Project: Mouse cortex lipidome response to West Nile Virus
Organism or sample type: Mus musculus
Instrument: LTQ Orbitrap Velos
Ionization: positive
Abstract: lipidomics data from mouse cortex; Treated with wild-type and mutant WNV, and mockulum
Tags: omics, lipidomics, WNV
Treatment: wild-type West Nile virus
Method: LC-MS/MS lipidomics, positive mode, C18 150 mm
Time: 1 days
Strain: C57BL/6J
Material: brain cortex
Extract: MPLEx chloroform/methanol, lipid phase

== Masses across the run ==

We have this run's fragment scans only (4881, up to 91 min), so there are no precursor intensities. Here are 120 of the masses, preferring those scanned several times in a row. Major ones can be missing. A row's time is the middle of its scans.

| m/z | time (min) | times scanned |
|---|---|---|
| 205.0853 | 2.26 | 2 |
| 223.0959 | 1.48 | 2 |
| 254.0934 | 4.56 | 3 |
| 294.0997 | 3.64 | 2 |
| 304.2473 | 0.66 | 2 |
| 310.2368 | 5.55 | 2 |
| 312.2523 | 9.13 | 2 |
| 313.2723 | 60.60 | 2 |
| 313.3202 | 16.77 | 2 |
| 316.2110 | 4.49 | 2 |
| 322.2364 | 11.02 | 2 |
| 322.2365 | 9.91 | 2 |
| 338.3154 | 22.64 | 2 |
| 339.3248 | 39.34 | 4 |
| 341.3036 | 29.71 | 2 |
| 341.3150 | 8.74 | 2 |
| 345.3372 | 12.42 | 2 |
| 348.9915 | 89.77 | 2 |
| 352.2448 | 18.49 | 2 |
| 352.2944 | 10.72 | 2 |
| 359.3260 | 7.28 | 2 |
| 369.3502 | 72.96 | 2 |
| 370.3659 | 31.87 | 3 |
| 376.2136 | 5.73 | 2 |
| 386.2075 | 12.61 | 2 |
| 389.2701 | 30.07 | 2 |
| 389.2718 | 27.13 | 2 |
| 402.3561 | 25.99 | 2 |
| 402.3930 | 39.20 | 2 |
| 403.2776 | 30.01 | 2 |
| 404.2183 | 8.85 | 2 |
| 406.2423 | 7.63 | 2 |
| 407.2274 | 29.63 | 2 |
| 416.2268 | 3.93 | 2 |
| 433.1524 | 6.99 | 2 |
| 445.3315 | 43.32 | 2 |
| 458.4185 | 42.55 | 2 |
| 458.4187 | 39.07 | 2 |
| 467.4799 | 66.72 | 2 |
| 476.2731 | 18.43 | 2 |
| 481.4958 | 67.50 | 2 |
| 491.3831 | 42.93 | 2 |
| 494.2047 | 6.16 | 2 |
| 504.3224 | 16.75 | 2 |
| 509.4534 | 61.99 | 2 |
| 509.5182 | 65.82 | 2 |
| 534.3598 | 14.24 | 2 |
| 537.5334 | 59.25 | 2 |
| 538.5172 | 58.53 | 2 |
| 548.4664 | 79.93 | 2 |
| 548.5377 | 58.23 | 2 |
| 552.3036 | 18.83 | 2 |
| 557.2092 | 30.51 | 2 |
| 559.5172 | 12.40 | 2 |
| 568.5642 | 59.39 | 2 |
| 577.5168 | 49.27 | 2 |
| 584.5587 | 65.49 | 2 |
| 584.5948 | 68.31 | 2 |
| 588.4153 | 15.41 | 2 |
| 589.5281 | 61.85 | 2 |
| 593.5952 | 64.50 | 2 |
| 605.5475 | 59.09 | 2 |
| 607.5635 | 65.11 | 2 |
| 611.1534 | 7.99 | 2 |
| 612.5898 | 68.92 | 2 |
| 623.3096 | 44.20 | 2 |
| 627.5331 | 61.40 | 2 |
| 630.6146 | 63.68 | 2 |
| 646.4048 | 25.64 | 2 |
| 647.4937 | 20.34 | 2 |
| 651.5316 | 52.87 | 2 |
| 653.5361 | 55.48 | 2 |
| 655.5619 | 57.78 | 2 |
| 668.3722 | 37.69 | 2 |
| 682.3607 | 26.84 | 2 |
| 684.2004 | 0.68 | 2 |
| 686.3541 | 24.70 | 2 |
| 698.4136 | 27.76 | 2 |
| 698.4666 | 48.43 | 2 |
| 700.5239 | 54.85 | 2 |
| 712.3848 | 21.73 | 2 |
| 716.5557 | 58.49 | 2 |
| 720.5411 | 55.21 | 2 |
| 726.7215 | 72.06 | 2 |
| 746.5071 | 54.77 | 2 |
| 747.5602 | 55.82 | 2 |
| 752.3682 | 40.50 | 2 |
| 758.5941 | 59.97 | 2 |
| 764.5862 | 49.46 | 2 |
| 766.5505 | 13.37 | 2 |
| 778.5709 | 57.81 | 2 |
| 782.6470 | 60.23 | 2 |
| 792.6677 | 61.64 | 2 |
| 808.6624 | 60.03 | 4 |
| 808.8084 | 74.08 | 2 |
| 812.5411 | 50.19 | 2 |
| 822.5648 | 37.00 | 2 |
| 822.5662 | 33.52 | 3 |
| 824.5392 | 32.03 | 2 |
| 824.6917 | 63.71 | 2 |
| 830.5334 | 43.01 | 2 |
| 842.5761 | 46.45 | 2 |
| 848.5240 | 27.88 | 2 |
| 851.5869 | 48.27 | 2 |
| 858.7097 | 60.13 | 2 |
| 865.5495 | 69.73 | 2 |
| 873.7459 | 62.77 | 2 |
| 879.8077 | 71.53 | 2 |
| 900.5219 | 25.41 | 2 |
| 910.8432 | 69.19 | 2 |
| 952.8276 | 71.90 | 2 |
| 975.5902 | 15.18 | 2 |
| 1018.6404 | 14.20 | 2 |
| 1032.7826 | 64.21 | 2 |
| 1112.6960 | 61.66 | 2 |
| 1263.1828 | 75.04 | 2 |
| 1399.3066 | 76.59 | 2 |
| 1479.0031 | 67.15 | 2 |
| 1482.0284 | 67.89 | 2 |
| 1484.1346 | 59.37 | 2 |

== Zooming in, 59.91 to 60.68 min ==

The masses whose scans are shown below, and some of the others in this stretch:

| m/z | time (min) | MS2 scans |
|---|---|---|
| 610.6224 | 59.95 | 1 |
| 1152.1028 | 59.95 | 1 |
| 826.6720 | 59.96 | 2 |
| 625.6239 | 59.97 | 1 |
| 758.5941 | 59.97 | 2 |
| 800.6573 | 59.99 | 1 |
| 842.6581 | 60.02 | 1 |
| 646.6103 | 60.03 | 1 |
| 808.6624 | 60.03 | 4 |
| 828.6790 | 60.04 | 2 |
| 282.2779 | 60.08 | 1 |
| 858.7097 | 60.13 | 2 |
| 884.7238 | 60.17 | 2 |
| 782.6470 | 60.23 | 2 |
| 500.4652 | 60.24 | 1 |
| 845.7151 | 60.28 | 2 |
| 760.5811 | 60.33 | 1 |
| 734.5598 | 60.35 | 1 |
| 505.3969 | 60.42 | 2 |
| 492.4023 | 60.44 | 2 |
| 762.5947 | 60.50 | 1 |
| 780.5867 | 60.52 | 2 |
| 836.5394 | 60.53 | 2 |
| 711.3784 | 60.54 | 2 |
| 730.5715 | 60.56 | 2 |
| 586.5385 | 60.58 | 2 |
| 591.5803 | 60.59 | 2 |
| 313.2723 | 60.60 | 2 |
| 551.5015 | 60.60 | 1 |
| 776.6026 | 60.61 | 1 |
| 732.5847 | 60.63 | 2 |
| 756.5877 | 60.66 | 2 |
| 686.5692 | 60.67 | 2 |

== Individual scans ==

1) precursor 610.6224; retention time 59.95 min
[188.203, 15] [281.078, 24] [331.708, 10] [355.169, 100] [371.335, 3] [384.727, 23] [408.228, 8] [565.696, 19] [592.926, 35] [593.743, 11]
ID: Likely siloxane background ion. A better scan would help confirm this.

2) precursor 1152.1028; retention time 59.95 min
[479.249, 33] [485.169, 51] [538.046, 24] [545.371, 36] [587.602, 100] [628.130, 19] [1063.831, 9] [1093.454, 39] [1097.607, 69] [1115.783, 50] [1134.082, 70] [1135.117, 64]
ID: Ion formula C72H144N4NaO4+; adduct and structure open. Another ion of the same compound would help confirm this.

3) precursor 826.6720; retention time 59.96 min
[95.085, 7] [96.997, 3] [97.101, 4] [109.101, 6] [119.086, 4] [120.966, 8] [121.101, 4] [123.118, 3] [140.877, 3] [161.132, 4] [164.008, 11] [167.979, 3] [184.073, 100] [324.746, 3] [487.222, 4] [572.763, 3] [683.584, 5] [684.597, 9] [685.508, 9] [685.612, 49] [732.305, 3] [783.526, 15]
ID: Low-mass fragments fit 109.101 C8H13+, 95.085 C7H11+. No confident formula. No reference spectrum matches.

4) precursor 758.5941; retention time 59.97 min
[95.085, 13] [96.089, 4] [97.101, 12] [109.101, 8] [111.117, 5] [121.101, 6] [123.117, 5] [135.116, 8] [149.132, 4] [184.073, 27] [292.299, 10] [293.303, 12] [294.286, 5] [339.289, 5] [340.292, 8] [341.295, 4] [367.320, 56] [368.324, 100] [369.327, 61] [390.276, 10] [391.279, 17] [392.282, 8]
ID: Low-mass fragments fit 135.116 C10H15+, 121.101 C9H13+, 111.117 C8H15+, 109.101 C8H13+, 97.101 C7H13+, 95.085 C7H11+. No confident formula. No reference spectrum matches.

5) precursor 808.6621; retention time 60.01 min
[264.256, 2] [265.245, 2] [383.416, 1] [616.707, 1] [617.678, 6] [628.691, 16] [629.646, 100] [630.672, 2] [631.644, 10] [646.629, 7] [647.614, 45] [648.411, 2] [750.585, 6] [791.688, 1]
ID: A weak lead: HexCer 42:3;O2, C48H89NO8, [M+H]+. A better scan would help confirm this.
Annotated peaks:
- 646.629 C46H80N+
- 647.614 C46H79O+
- 750.585 C44H80NO8+ (loss of C4H10)

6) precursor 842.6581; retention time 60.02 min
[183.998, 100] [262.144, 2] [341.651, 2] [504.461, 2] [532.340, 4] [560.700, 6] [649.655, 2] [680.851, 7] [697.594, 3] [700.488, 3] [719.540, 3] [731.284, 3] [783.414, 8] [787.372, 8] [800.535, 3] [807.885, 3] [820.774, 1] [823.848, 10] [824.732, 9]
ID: Ion formula probably C48H93NO8P+. A better scan would help confirm this. Some main peaks are unassigned, so the spectrum may be mixed.

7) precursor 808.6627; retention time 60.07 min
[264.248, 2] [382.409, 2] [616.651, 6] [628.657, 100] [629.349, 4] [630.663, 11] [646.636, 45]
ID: Ion formula C48H90NO8+; adduct and structure open. A better scan would help confirm this.

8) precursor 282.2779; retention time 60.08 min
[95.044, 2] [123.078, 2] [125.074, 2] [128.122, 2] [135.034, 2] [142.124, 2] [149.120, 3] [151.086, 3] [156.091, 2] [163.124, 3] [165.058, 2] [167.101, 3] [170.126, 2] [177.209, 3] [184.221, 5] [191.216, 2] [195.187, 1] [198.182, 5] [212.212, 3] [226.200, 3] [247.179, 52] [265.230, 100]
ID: Ion formula probably C18H36NO+. Some main peaks are unassigned, so the spectrum may be mixed.

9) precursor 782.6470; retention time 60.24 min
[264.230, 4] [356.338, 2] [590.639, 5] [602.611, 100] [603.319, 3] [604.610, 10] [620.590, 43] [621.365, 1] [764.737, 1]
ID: Ion formula C46H88NO8+; adduct and structure open. A better scan would help confirm this.

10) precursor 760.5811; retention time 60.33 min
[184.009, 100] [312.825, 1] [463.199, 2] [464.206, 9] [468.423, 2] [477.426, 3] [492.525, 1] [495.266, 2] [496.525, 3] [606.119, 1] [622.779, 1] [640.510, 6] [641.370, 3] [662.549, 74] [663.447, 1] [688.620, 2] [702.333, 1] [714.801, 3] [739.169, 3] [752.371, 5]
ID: Ion formula probably C42H83NO8P+.

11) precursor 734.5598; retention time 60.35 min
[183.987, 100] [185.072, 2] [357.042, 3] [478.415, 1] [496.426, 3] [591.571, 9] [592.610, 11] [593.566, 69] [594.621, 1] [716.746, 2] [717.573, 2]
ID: Tentative formulas, best first: C40H82NO6P2+ 0.18. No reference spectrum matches.

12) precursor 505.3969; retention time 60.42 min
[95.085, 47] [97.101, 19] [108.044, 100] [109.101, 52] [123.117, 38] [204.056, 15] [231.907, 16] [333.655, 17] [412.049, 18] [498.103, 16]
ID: Low-mass fragments fit 123.117 C9H15+, 109.101 C8H13+, 108.044 C6H6NO+, 97.101 C7H13+, 95.085 C7H11+. Tentative formulas, best first: C30H53N2O4+ 0.19. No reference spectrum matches.

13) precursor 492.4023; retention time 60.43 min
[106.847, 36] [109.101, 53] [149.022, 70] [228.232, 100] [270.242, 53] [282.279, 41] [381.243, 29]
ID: Ion formula probably C30H54NO4+.
Annotated peaks:
- 109.101 C8H13+
- 149.022 C8H5O3+
- 228.232 C14H30NO+
- 270.242 C16H32NO2+
- 282.279 C18H36NO+

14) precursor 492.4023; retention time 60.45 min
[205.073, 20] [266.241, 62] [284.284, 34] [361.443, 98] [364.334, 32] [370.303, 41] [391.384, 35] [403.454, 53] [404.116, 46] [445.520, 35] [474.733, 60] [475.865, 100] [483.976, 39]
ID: Ion formula probably C30H54NO4+. A better scan would help confirm this.

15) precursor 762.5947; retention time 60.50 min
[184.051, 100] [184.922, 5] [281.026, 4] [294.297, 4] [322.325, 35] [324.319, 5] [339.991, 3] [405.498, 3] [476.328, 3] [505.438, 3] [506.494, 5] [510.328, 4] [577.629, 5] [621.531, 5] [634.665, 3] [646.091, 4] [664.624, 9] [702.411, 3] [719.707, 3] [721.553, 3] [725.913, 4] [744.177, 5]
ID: Ion formula probably C42H85NO8P+. A better scan would help confirm this.
Annotated peaks:
- 506.494 C33H64NO2+
- 577.629 C40H81O+ (loss of C2H4NO7P)
- 664.624 C42H82NO4+ (loss of H3PO4)

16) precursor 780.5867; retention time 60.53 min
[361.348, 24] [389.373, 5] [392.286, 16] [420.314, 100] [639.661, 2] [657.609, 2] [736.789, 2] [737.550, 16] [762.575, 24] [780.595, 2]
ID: Ion formula probably C45H83NO7P+.
Annotated peaks:
- 361.348 C25H45O+
- 762.575 C45H81NO6P+ (loss of H2O)
- 780.595 C45H83NO7P+ precursor

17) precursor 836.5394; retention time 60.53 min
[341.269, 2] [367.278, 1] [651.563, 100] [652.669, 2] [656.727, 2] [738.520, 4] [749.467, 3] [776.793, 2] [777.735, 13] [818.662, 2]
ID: Ion formula probably C46H79NO10P+.
Annotated peaks:
- 738.520 C45H73NO5P+

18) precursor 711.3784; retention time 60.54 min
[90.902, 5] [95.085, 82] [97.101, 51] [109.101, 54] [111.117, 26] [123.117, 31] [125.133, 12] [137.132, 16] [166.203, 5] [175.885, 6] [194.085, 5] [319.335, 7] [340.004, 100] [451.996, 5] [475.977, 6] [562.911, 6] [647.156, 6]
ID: Low-mass fragments fit 137.132 C10H17+, 125.133 C9H17+, 123.117 C9H15+, 111.117 C8H15+, 109.101 C8H13+, 97.101 C7H13+, 95.085 C7H11+. No confident formula. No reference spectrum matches.

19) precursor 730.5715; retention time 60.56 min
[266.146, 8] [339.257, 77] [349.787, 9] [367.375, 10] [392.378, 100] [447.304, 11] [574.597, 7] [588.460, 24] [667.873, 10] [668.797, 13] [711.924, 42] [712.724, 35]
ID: Ion formula C41H81NO7P+; adduct and structure open. A better scan would help confirm this.

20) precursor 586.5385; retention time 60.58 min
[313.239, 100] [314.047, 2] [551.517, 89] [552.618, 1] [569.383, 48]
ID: Ion formula probably C35H72NO5+. Some main peaks are unassigned, so the spectrum may be mixed.

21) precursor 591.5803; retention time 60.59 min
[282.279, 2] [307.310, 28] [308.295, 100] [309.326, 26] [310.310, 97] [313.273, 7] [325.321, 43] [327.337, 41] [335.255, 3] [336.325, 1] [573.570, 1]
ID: Tentatively N-[2-[[(Z)-octadec-9-enoyl]amino]ethyl]octadecanamide, CCCCCCCCC=CCCCCCCCC(=O)NCCNC(=O)CCCCCCCCCCCCCCCCC or a related isomer (C38H74N2O2, [M+H]+).
Annotated peaks:
- 307.310 C20H39N2+
- 308.295 C20H38NO+
- 309.326 C20H41N2+
- 310.310 C20H40NO+
- 325.321 C20H41N2O+
- 327.337 C20H43N2O+

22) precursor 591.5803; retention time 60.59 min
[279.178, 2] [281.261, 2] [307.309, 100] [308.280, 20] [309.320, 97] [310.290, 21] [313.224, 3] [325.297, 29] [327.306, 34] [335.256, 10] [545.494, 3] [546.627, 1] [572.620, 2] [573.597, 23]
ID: Ion formula probably C38H75N2O2+.

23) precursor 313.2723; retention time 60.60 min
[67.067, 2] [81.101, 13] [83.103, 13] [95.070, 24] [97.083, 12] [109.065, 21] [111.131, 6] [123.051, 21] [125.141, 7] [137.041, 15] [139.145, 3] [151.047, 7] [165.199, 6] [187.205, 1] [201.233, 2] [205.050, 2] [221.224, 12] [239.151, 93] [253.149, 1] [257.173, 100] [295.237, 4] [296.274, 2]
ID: Ion formula probably C19H37O3+. A better scan would help confirm this. Some main peaks are unassigned, so the spectrum may be mixed.

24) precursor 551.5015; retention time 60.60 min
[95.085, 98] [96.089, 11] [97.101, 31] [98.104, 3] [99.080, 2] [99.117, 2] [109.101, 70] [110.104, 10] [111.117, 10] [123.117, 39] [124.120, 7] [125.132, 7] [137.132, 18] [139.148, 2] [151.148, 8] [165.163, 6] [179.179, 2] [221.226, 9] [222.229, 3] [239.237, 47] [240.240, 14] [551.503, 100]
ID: Ion formula C35H67O4+; adduct and structure open. Class: Glycerolipids.
Annotated peaks:
- 95.085 C7H11+
- 97.101 C7H13+
- 109.101 C8H13+
- 111.117 C8H15+
- 123.117 C9H15+
- 125.132 C9H17+
- 137.132 C10H17+
- 151.148 C11H19+
- 165.163 C12H21+
- 221.226 C16H29+
- 239.237 C16H31O+
- 551.503 C35H67O4+ precursor

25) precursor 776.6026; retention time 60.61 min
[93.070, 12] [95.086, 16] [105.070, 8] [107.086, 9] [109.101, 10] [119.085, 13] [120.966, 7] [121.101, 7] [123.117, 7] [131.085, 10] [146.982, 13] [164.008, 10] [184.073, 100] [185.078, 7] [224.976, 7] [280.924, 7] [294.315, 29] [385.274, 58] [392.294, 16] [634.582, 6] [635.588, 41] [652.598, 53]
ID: Precursor loses C2H8NO4P to 635.588. Low-mass fragments fit 131.085 C10H11+, 123.117 C9H15+, 121.101 C9H13+, 119.085 C9H11+, 109.101 C8H13+, 107.086 C8H11+, 105.070 C8H9+, 95.086 C7H11+, 93.070 C7H9+. No confident formula. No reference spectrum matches.

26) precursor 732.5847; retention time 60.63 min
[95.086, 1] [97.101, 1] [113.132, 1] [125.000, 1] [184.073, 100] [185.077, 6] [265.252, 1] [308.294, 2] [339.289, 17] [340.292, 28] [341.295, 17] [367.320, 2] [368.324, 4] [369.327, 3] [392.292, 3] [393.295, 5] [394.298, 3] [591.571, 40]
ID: Ion formula probably C41H83NO7P+. Class: Glycerophospholipids.
Annotated peaks:
- 184.073 C5H15NO4P+
- 339.289 C21H39O3+
- 591.571 C39H75O3+ (loss of C2H8NO4P)

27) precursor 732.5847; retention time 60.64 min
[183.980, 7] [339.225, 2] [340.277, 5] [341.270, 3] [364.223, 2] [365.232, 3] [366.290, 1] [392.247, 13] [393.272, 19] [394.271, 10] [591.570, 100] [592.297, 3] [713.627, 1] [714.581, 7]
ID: Ion formula probably C41H83NO7P+. Class: Glycerophospholipids. A better scan would help confirm this.
Annotated peaks:
- 392.247 C23H37O3P+•
- 394.271 C19H41NO5P+
- 591.570 C39H75O3+ (loss of C2H8NO4P)
- 714.581 C41H81NO6P+ (loss of H2O)

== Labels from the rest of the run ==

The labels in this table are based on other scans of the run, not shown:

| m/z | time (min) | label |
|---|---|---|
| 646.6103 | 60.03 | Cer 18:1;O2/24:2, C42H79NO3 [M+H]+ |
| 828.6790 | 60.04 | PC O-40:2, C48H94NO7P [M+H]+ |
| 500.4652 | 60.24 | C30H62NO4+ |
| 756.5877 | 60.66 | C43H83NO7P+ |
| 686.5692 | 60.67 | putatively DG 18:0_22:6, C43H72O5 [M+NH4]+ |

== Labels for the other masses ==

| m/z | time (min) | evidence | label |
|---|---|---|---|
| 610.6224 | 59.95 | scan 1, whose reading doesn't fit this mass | not assigned |
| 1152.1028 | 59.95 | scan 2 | probably C72H144N4NaO4+ |
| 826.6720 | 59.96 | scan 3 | not assigned |
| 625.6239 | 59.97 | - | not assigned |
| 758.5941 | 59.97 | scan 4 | not assigned |
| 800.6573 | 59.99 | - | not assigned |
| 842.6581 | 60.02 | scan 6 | tentatively C48H93NO8P+ (the spectrum may be mixed) |
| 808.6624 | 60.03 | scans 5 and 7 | tentatively HexCer 42:3;O2, C48H89NO8 [M+H]+ |
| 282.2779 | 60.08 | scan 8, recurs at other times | tentatively C18H36NO+ (the spectrum may be mixed) (perhaps background, or a peak's tail) |
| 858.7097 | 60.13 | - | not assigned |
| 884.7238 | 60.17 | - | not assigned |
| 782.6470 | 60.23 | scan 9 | probably C46H88NO8+ |
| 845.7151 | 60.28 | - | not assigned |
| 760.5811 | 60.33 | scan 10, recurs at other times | tentatively C42H83NO8P+ (perhaps background, or a peak's tail) |
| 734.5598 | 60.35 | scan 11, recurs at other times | not assigned (perhaps background, or a peak's tail) |
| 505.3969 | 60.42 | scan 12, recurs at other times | not assigned (perhaps background, or a peak's tail) |
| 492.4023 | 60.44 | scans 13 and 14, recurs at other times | tentatively C30H54NO4+ (perhaps background, or a peak's tail) |
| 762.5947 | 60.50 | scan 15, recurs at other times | tentatively C42H85NO8P+ (perhaps background, or a peak's tail) |
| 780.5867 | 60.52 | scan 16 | tentatively C45H83NO7P+ |
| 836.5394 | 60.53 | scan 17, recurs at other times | tentatively C46H79NO10P+ (perhaps background, or a peak's tail) |
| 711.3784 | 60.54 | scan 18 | not assigned |
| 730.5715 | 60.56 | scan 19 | probably C41H81NO7P+ |
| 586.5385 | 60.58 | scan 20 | tentatively C35H72NO5+ (the spectrum may be mixed) |
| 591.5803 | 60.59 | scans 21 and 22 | tentatively N-[2-[[(Z)-octadec-9-enoyl]amino]ethyl]octadecanamide or an isomer, C38H74N2O2 [M+H]+, usually a lab contaminant |
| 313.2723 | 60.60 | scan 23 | tentatively C19H37O3+ (the spectrum may be mixed) |
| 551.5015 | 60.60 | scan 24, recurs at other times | C35H67O4+ (perhaps background, or a peak's tail) |
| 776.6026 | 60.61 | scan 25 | not assigned |
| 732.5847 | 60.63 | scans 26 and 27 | tentatively C41H83NO7P+ |